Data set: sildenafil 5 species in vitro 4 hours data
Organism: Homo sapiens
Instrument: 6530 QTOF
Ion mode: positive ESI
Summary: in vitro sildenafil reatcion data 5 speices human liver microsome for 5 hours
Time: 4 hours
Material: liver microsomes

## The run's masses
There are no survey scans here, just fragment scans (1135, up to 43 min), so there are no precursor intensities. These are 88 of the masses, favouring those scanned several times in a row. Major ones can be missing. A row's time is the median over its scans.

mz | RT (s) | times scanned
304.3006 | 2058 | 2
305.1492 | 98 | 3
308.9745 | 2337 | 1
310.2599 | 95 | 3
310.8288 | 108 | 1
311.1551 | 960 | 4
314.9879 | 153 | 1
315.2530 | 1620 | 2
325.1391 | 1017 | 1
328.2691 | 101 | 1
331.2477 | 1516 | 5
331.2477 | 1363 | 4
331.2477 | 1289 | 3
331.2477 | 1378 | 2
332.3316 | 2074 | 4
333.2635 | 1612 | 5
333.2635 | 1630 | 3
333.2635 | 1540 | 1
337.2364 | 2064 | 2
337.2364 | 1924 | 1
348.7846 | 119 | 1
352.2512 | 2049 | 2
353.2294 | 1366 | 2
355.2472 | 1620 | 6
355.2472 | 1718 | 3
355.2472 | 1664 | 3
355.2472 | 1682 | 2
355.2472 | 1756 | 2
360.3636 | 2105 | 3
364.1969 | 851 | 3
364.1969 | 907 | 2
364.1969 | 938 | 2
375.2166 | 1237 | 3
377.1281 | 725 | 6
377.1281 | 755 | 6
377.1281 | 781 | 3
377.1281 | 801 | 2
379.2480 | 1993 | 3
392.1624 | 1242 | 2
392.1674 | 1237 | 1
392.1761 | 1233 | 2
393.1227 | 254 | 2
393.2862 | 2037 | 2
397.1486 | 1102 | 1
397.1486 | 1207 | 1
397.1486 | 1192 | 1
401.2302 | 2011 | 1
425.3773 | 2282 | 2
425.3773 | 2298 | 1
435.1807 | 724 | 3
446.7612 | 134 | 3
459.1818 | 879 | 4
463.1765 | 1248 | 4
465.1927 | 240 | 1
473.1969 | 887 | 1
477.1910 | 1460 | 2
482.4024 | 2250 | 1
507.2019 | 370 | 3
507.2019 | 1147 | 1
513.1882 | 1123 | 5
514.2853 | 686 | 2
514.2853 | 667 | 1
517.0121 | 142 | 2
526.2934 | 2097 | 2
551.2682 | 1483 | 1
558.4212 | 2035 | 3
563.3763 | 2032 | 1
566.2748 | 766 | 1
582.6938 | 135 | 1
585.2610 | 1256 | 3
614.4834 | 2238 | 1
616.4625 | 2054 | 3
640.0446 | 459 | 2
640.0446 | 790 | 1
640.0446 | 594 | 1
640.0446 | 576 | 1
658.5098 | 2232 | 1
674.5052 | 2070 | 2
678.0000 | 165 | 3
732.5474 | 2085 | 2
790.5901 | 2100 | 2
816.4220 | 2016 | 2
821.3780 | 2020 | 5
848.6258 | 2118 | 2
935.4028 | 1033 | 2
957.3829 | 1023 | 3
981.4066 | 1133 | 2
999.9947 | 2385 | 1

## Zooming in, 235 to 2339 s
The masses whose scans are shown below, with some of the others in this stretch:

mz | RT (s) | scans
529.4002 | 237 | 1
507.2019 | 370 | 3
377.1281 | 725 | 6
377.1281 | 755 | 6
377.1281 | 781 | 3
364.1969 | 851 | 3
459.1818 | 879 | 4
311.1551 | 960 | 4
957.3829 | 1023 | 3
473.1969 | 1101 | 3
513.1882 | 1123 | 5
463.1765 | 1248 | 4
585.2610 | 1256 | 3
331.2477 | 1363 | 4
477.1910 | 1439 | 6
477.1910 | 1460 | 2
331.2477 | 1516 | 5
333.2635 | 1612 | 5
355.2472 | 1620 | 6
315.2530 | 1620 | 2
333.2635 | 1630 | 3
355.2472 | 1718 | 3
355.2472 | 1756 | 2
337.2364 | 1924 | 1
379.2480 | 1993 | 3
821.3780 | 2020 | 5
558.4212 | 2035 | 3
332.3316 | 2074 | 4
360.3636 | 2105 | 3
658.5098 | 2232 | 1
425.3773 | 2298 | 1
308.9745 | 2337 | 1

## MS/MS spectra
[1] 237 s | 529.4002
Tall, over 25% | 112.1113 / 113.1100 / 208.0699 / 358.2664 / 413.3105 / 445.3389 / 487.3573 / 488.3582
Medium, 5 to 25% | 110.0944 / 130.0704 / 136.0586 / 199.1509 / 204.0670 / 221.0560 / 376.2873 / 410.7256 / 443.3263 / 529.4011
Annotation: Composition C32H53N2O4+; not identified further.

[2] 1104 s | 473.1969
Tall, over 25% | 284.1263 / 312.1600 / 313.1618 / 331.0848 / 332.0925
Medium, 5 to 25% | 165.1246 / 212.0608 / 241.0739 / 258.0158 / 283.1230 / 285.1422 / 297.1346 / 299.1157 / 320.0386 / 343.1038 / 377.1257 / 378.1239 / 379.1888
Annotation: Best ion formula, uncertain: C22H29N6O4S+. (p = 0.64).
Ranked candidates for C22H28N6O4S [M+H]+:
- 0.11 CCCc1nc(C)c2c(=O)[nH]c(-c3cc(S(=O)(=O)N4C=CN(C)CC4)ccc3OCC)nn12 (in silico)
- 0.89 other
Peaks:
- 379.1888 C20H23N6O2+ (C2H6O2S lost)
- 378.1239 C16H20N5O4S+ (C6H9N lost)
- 313.1618 C18H23N3S+•
- 312.1600 C19H22NO3+ (C3H7N5OS lost)
- 299.1157 C15H15N4O3+ (C7H14N2OS lost)
- 297.1346 C8H21N6O4S+ (C14H8 lost)
- 285.1422 C17H21N2S+ (C5H8N4O4 lost)
- 283.1230 C12H19N4O2S+ (C10H10N2O2 lost)
- 241.0739 C14H11NO3+•
- 212.0608 C7H10N5OS+
- 165.1246 C6H17N2O3+

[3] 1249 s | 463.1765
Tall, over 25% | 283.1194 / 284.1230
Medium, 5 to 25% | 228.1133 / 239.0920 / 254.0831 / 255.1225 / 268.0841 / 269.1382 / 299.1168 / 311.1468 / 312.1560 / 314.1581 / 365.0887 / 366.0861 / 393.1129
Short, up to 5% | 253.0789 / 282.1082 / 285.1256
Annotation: Best ion formula, uncertain: C20H27N6O5S+. This scan alone may not settle the call. (p = 0.53).
Peaks:
- 312.1560 C14H22N3O5+ (C6H5N3S lost)
- 311.1468 C12H19N6O4+ (C8H8OS lost)
- 268.0841 C13H10N5O2+ (C7H17NO3S lost)

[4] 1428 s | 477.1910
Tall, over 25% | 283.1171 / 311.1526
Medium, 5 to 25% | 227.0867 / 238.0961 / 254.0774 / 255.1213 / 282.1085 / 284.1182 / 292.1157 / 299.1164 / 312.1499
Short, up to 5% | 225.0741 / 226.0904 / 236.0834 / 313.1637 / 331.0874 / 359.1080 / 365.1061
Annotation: Best ion formula, uncertain: C21H29N6O5S+. (p = 0.57).
Peaks:
- 312.1499 C13H22N5O2S+ (C8H7NO3 lost)
- 299.1164 C17H17NO4+•
- 254.0774 C10H12N3O5+
- 226.0904 C11H16NO2S+

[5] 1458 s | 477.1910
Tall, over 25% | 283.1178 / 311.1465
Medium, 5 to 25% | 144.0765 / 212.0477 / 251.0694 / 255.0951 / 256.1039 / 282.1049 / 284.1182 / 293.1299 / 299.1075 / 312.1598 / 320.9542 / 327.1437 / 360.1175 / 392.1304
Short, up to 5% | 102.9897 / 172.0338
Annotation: Best ion formula, uncertain: C21H29N6O5S+. (p = 0.56).
Peaks:
- 283.1178 C12H17N3O5+•
- 282.1049 C13H18N2O3S+•
- 255.0951 C15H15N2S+
- 144.0765 C5H10N3O2+

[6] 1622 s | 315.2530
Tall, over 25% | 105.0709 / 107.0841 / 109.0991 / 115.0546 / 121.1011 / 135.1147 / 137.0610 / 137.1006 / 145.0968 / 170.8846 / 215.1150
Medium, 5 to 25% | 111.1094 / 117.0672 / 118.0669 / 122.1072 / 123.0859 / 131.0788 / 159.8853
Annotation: Best ion formula, uncertain: C18H35O4+. Much of the strong signal is not assigned to this ion.

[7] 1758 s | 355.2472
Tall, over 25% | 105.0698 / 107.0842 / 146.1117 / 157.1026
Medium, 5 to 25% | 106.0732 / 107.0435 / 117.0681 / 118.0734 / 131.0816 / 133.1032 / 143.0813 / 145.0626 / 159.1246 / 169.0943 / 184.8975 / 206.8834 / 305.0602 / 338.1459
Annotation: Best ion formula, uncertain: C20H35O5+. Much of the strong signal is not assigned to this ion.

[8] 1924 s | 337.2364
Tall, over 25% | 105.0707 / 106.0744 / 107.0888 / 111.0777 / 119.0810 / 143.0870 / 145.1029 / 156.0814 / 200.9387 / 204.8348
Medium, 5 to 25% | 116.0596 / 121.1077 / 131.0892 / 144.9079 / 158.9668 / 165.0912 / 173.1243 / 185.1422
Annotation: Best ion formula, uncertain: C20H33O4+. Much of the strong signal is not assigned to this ion.

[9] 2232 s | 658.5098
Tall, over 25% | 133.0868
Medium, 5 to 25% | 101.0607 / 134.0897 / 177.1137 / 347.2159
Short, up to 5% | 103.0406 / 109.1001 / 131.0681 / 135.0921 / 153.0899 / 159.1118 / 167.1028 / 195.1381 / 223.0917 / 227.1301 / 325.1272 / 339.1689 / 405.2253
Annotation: Likely formula C33H68O11 ([M+NH4]+, ion C33H72NO11+). (p = 0.74).
Ranked candidates for C33H68O11 [M+NH4]+:
- 0.38 C13-Alcohol-10-ethoxylate, CCCCCCCCCCCCCOCCOCCOCCOCCOCCOCCOCCOCCOCCOCCO
- 0.03 CCCCCCCCCCCC(C)OCCOCCOCCOCCOCCOCCOCCOCCOCCOCCO
- 0.59 other
Peaks:
- 195.1381 C12H19O2+
- 177.1137 C8H17O4+
- 133.0868 C6H13O3+
- 101.0607 C5H9O2+

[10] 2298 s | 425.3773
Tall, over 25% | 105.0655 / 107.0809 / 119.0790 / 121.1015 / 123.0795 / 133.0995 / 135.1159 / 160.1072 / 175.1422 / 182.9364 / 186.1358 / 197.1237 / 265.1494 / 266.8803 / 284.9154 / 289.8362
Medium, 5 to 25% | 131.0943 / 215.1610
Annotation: Best ion formula, uncertain: C30H49O+. This scan alone may not settle the call. Much of the strong signal is not assigned to this ion.

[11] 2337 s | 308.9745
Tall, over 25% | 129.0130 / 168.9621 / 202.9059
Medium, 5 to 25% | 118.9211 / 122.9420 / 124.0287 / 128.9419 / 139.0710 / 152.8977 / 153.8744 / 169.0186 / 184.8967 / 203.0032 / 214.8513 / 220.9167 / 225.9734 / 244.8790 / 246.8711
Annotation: Reads as inorganic or metal-containing ion. (p = 0.65)

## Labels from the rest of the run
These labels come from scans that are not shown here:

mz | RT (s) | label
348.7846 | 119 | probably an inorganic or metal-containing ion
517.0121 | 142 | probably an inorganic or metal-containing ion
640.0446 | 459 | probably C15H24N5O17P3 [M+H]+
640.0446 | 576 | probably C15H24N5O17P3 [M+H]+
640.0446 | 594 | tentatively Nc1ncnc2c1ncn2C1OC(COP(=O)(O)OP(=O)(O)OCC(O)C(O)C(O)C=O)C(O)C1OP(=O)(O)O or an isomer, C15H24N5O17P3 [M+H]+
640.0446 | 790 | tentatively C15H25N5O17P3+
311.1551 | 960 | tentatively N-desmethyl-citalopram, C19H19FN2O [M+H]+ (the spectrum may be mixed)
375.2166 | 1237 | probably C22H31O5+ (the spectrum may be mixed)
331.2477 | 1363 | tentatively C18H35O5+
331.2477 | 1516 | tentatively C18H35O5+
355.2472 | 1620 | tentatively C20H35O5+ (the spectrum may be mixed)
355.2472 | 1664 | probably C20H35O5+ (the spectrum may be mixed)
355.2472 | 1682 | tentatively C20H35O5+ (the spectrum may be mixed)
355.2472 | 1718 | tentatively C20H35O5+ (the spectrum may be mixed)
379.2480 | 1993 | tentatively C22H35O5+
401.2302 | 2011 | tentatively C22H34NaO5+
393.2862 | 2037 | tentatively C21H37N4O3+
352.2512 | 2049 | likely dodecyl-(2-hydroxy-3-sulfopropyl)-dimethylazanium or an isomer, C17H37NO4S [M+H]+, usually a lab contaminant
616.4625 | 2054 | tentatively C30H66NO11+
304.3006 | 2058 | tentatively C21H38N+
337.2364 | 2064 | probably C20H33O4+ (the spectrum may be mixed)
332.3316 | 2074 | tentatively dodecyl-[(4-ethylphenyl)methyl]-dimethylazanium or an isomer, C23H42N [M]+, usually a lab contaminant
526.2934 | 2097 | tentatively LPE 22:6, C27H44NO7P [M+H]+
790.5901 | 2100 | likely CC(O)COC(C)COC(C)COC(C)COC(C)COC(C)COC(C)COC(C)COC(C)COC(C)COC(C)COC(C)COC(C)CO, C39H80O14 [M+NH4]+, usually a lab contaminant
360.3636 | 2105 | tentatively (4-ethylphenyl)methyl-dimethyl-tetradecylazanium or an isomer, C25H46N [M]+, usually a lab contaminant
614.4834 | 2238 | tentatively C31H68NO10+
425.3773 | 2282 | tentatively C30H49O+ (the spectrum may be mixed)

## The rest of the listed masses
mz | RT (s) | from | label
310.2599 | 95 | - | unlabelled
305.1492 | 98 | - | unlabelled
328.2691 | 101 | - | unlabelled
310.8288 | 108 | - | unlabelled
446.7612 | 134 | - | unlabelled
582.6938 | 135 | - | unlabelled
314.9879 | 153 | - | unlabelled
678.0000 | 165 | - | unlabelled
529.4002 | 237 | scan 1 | probably C32H53N2O4+
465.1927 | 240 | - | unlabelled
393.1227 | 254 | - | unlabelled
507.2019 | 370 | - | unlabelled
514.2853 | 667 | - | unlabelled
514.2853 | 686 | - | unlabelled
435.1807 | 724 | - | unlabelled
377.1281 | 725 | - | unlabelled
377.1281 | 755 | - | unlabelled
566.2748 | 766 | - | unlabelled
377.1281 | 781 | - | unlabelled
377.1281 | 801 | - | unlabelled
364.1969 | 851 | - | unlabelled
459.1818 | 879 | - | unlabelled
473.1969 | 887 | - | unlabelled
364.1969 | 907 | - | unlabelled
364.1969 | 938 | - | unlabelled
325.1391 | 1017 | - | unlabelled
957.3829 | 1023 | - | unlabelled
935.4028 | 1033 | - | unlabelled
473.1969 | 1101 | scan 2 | tentatively C22H29N6O4S+
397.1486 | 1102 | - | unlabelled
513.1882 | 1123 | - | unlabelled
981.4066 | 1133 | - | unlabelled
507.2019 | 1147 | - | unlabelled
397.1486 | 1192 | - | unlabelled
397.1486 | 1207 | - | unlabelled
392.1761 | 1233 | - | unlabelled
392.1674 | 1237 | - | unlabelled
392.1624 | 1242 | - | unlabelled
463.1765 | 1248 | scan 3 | tentatively C20H27N6O5S+
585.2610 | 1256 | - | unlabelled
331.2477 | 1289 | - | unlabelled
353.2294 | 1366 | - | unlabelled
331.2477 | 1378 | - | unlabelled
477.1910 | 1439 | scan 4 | tentatively C21H29N6O5S+
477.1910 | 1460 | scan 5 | tentatively C21H29N6O5S+
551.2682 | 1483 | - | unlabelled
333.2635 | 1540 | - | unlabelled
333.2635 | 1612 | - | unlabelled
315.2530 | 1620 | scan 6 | tentatively C18H35O4+ (the spectrum may be mixed)
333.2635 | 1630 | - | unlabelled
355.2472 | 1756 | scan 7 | tentatively C20H35O5+ (the spectrum may be mixed)
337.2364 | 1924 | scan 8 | tentatively C20H33O4+ (the spectrum may be mixed)
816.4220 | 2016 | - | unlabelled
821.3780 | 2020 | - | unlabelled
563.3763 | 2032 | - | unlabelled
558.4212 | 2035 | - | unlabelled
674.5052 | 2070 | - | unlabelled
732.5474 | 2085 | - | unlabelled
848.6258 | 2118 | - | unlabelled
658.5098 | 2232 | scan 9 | probably C33H68O11 [M+NH4]+
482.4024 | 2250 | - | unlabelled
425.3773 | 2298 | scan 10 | tentatively C30H49O+ (the spectrum may be mixed)
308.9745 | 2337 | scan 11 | probably an inorganic or metal-containing ion
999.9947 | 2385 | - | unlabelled